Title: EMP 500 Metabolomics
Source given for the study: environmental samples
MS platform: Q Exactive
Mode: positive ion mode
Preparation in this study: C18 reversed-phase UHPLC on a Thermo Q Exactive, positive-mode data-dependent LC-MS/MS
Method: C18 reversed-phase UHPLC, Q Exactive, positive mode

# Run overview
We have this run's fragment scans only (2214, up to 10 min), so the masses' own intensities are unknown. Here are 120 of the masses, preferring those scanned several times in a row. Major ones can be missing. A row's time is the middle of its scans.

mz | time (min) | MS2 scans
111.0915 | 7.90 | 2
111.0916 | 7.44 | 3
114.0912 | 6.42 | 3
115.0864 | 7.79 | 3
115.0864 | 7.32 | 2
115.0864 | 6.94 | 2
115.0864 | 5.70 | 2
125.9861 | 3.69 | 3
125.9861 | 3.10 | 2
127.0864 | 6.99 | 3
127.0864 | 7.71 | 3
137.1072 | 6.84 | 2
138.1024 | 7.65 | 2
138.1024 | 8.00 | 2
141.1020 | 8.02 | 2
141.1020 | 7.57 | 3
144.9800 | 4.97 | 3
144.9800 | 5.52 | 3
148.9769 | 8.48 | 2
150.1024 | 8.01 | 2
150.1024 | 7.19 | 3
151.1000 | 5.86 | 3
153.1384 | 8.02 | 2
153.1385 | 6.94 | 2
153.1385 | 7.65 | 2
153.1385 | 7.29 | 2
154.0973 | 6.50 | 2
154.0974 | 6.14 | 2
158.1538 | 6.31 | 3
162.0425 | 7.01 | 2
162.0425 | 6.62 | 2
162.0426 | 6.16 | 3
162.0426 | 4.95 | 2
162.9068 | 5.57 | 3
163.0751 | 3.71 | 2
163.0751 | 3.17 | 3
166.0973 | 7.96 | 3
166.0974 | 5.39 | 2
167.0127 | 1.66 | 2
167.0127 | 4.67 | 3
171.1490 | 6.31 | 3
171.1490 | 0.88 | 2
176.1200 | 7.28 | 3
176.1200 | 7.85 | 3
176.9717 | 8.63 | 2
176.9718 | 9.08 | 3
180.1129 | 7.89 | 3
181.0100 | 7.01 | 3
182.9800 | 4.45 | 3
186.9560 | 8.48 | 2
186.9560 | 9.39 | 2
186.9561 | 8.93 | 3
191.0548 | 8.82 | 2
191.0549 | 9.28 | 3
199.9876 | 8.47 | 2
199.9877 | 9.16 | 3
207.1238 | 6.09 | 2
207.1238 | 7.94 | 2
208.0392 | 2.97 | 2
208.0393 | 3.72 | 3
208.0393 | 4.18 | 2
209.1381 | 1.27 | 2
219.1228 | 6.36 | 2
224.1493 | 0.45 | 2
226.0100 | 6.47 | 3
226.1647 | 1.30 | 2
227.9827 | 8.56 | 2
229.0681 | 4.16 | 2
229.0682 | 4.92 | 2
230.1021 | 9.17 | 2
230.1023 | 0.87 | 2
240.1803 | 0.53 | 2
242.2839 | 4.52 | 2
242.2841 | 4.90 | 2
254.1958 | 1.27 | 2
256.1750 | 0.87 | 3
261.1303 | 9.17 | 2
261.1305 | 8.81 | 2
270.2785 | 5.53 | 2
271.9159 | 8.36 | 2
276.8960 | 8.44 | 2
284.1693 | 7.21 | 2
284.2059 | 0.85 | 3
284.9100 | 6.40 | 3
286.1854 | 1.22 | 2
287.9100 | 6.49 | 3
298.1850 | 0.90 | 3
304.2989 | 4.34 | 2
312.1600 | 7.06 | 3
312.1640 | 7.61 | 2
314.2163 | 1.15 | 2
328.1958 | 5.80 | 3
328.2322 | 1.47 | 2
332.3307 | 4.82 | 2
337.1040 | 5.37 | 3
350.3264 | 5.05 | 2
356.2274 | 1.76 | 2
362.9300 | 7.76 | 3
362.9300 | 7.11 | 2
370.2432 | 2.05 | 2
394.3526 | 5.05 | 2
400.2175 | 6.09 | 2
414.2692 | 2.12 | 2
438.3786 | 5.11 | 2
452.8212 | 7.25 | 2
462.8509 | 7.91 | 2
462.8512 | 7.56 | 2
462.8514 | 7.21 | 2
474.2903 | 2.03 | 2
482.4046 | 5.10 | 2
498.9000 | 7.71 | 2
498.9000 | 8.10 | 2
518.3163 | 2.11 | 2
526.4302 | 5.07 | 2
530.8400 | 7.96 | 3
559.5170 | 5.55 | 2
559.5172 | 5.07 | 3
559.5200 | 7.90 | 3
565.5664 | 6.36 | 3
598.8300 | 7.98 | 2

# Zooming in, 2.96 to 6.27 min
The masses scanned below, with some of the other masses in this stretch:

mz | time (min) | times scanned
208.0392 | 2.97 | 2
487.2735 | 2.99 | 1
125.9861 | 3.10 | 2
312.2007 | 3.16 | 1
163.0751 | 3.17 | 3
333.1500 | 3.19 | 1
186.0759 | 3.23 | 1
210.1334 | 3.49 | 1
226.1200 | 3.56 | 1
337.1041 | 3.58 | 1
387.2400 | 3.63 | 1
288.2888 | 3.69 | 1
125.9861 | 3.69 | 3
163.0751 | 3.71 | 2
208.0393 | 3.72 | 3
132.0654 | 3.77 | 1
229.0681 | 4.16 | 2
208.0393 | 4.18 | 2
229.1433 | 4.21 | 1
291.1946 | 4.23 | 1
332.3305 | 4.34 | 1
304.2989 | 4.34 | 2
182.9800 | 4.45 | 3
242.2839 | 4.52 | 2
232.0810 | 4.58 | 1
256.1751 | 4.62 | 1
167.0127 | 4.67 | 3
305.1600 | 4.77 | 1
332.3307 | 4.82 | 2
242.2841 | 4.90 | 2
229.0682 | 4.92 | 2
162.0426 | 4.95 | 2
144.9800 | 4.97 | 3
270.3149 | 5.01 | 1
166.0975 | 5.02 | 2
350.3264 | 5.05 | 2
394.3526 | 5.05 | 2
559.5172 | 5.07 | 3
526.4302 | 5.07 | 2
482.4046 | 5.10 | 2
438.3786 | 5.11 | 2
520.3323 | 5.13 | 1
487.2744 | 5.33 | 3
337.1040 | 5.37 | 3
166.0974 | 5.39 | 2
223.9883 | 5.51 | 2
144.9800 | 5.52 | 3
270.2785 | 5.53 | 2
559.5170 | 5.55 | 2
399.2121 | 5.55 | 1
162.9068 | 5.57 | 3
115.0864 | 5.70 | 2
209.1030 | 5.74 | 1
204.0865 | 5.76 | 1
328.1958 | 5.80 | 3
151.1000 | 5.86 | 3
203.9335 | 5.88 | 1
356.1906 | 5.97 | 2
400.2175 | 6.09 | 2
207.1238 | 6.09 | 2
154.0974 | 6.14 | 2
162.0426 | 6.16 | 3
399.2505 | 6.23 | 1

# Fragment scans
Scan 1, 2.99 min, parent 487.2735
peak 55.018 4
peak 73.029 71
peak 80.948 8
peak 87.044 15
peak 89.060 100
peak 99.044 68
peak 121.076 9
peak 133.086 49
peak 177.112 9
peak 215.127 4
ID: Ion formula probably C21H43O12+. This ion alone may not settle the call.
Fragment ions: 73.029: C3H5O2+; 87.044: C4H7O2+; 89.060: C4H9O2+; 99.044: C5H7O2+; 177.112: C8H17O4+

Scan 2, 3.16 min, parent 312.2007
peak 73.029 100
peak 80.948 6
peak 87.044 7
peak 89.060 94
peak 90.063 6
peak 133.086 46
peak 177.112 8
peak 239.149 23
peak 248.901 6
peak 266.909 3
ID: Ion formula probably C13H30NO7+. This spectrum alone may not be enough to confirm it.
Fragment ions: 73.029: C3H5O2+; 87.044: C4H7O2+; 89.060: C4H9O2+; 177.112: C8H17O4+; 239.149: C10H23O6+ (C3H7NO lost)
Ranked candidates for C13H26O7 [M+NH4]+: CCOC(=O)CCOCCOCCOCCOCCO 10%; CC(=O)COCCOCCOCCOCCOCCO 9%; CCC(=O)OCCOCCOCCOCCOCCO (in silico) 7%; OCCOCCOCCOCCOCCOCC1CO1 5%; none of these 69%

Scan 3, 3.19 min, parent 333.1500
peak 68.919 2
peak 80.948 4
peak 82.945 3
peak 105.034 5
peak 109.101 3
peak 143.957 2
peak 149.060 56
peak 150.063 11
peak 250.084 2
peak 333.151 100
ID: [M+Na]+ of C13H26O8; best candidate, uncertain: O=COCCOCCOCCOCCOCCOCCO. Likely class: Carboxylic acids and derivatives. This ion alone may not settle the call.
Fragment ions: 105.034: C7H5O+; 109.101: C8H13+; 149.060: C9H9O2+; 333.151: precursor

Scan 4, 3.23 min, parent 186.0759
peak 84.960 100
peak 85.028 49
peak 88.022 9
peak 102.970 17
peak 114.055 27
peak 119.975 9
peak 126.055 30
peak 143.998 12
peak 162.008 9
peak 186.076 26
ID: Ion formula probably C8H12NO4+. This ion alone may not settle the call.

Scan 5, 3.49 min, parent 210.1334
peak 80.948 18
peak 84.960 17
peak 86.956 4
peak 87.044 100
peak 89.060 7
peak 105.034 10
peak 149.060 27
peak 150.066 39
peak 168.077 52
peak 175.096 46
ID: Ion C8H20NO5+, likely [M+NH4]+ of C8H16O5; structure open. Much of the strong signal is not assigned to this ion.

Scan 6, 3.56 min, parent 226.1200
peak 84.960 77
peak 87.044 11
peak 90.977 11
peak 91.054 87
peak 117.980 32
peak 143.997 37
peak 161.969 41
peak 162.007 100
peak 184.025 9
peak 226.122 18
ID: By mass alone: 91.054 C7H7+, 87.044 C4H7O2+.

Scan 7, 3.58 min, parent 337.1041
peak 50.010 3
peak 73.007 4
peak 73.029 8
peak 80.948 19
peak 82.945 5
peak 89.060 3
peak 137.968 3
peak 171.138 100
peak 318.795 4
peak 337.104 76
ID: By mass alone: 73.029 C3H5O2+. Formula candidates: C13H22O8P+, score 0.37.

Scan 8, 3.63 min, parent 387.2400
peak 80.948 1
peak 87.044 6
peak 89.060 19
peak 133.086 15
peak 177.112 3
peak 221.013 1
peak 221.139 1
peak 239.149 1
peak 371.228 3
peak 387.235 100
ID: By mass alone: 89.060 C4H9O2+, 87.044 C4H7O2+.

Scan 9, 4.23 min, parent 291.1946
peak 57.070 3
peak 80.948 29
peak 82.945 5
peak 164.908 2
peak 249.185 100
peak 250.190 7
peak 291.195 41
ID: Composition C18H27O3+; not identified further. This scan alone may not settle the call.
Fragment ions: 249.185: C16H25O2+ (C2H2O lost); 291.195: precursor

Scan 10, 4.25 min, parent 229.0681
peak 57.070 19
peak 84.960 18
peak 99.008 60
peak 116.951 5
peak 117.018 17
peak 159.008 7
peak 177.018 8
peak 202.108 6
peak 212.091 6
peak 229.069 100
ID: By mass alone: 57.070 C4H9+.

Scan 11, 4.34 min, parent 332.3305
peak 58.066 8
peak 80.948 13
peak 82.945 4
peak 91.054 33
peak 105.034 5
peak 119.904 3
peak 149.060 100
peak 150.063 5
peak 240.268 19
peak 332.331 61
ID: Composition C23H42N+; not identified further.

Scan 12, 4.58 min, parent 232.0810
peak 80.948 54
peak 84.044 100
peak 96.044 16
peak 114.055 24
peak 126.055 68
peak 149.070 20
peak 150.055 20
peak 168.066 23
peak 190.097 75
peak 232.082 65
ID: Ion formula probably C9H14NO6+. This spectrum alone may not be enough to confirm it.
Fragment ions: 84.044: C4H6NO+; 96.044: C5H6NO+; 114.055: C5H8NO2+; 126.055: C6H8NO2+; 150.055: C8H8NO2+; 168.066: C8H10NO3+ (CH2O2 + H2O lost); 232.082: precursor

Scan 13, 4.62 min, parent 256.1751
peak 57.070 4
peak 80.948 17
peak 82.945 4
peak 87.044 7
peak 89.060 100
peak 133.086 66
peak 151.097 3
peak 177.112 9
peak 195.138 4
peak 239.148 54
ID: Likely pentaethylene glycol, OCCOCCOCCOCCOCCO (C10H22O6, [M+NH4]+). Likely class: Organooxygen compounds.
Fragment ions: 57.070: C4H9+; 87.044: C4H7O2+; 89.060: C4H9O2+ (*CCOCCO); 177.112: C8H17O4+ (*CCOCCOCCOCCO); 239.148: C10H23O6+ (NH3 lost)
Ranked candidates for C10H22O6 [M+NH4]+: pentaethylene glycol, OCCOCCOCCOCCOCCO 89%; none of these 11%

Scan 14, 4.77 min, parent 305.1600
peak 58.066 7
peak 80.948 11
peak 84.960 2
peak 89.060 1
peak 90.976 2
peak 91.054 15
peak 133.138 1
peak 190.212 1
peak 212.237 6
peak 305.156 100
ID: By mass alone: 91.054 C7H7+, 89.060 C4H9O2+, 58.066 C3H8N+.

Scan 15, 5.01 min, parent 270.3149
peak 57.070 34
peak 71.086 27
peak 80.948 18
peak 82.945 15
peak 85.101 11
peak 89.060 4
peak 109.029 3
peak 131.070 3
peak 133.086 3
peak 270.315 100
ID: Composition C18H40N+; not identified further. This scan alone may not settle the call.
Fragment ions: 57.070: C4H9+; 71.086: C5H11+; 85.101: C6H13+; 270.315: precursor

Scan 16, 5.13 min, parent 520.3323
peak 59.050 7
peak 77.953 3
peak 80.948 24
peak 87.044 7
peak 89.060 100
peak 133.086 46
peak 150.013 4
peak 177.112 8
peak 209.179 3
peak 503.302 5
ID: [M+NH4]+ of C22H46O12; probably undecaethylene glycol, OCCOCCOCCOCCOCCOCCOCCOCCOCCOCCOCCO or a near isomer.
Fragment ions: 59.050: C3H7O+; 87.044: C4H7O2+; 89.060: C4H9O2+; 177.112: C8H17O4+
Ranked candidates for C22H46O12 [M+NH4]+: undecaethylene glycol, OCCOCCOCCOCCOCCOCCOCCOCCOCCOCCOCCO 39%; none of these 61%

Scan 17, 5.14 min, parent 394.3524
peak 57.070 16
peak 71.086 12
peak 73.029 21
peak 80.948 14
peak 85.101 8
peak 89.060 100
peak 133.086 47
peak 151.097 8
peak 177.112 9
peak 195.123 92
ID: Ion C21H48NO5+, likely [M+NH4]+ of C21H44O5; structure open.
Fragment ions: 57.070: C4H9+; 71.086: C5H11+; 73.029: C3H5O2+; 85.101: C6H13+; 151.097: C6H15O4+; 195.123: C8H19O5+

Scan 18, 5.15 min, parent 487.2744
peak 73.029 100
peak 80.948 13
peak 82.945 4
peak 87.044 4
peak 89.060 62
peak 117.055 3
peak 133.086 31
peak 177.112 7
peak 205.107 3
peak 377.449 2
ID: Ion formula probably C21H43O12+.
Fragment ions: 73.029: C3H5O2+; 87.044: C4H7O2+; 89.060: C4H9O2+; 177.112: C8H17O4+
Ranked candidates for C21H42O12 [M+H]+: O=COCCOCCOCCOCCOCCOCCOCCOCCOCCOCCO (in silico) 14%; none of these 86%

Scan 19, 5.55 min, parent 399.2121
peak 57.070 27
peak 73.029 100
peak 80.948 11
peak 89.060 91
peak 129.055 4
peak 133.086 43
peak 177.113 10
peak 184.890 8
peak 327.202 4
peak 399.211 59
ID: By mass alone: 89.060 C4H9O2+, 73.029 C3H5O2+, 57.070 C4H9+. Formula candidates: C19H31N2O7+, score 0.22; C17H36O8P+, score 0.17.

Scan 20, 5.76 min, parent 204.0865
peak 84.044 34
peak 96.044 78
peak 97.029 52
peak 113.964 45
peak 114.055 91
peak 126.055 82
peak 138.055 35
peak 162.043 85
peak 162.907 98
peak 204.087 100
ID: Composition C8H14NO5+; not identified further.
Fragment ions: 84.044: C4H6NO+; 96.044: C5H6NO+; 97.029: C5H5O2+; 114.055: C5H8NO2+ (C3H6O3 lost); 126.055: C6H8NO2+ (C2H6O3 lost); 138.055: C7H8NO2+; 204.087: precursor

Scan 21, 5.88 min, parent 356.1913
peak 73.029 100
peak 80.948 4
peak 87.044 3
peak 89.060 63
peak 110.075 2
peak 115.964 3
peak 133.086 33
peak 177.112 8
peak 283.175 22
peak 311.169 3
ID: Ion formula probably C14H30NO9+.
Fragment ions: 73.029: C3H5O2+; 89.060: C4H9O2+; 177.112: C8H17O4+; 283.175: C12H27O7+ (C2H3NO2 lost)
Ranked candidates for C14H26O9 [M+NH4]+: O=COCCOCCOCCOCCOCCOCCOC=O (in silico) 9%; O=C(O)CCOCCOCCOCCOCCOCCC(=O)O 4%; none of these 87%

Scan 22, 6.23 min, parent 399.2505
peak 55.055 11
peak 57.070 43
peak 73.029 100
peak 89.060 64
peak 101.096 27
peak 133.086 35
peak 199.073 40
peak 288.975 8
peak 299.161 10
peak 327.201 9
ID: By mass alone: 89.060 C4H9O2+, 73.029 C3H5O2+, 57.070 C4H9+, 55.055 C4H7+. Formula candidates: C18H40O7P+, score 0.48.

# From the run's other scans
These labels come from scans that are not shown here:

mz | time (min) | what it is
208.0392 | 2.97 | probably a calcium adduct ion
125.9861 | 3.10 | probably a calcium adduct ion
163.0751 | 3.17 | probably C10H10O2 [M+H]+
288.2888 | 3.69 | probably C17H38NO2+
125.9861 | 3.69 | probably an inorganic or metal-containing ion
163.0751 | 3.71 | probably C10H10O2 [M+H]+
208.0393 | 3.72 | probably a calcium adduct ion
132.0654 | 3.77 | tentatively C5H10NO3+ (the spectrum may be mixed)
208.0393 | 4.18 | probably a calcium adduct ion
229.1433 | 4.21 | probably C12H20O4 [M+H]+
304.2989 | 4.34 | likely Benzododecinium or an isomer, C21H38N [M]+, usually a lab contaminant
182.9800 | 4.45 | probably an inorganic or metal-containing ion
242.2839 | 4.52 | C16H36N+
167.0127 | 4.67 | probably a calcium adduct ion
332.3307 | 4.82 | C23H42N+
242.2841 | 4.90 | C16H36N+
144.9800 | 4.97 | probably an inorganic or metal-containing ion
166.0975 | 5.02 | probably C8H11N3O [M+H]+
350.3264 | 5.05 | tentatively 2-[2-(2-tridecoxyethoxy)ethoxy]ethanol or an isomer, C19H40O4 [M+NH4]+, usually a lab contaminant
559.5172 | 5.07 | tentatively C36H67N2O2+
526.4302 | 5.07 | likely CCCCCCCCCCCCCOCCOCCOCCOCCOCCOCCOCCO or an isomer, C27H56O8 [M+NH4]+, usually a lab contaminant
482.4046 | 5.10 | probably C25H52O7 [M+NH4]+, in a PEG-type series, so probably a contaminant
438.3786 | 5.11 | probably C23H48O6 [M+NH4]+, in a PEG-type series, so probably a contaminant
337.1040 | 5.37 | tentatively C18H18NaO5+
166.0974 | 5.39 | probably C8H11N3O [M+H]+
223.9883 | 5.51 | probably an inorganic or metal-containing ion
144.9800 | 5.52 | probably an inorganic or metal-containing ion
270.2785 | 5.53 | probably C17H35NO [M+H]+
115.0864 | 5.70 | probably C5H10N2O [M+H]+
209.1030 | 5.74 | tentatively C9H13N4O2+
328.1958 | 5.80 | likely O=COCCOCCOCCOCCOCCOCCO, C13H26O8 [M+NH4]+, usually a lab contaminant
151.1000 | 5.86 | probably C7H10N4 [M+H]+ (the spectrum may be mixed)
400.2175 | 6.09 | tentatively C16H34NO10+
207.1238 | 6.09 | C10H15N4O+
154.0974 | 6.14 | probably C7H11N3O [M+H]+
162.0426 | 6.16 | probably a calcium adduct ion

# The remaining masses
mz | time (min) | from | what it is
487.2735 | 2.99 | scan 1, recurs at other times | tentatively C21H43O12+ (perhaps background, or a peak's tail)
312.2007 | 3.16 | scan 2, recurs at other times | tentatively C13H30NO7+ (perhaps background, or a peak's tail)
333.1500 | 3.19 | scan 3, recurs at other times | tentatively O=COCCOCCOCCOCCOCCOCCO, C13H26O8 [M+Na]+, usually a lab contaminant (perhaps background, or a peak's tail)
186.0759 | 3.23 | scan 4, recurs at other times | tentatively C8H12NO4+ (perhaps background, or a peak's tail)
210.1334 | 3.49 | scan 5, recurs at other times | probably C8H16O5 [M+NH4]+ (the spectrum may be mixed) (perhaps background, or a peak's tail)
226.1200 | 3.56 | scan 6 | unlabelled
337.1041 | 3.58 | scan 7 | unlabelled
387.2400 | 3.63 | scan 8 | unlabelled
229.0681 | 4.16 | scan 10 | unlabelled
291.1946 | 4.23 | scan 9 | probably C18H27O3+
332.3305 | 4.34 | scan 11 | probably C23H42N+
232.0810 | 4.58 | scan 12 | tentatively C9H14NO6+
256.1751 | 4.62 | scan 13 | likely pentaethylene glycol, C10H22O6 [M+NH4]+, usually a lab contaminant
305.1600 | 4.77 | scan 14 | unlabelled
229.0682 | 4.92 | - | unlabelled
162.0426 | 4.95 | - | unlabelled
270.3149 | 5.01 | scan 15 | probably C18H40N+
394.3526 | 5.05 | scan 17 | probably C21H44O5 [M+NH4]+, in a PEG-type series, so probably a contaminant
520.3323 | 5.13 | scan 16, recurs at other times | likely undecaethylene glycol or an isomer, C22H46O12 [M+NH4]+, usually a lab contaminant (perhaps background, or a peak's tail)
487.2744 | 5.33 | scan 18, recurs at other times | tentatively C21H43O12+ (perhaps background, or a peak's tail)
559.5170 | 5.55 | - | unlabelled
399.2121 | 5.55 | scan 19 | unlabelled
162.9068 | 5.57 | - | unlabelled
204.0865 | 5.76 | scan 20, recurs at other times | C8H14NO5+ (perhaps background, or a peak's tail)
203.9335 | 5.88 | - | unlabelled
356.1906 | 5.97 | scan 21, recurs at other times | tentatively C14H30NO9+ (perhaps background, or a peak's tail)
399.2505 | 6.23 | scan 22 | unlabelled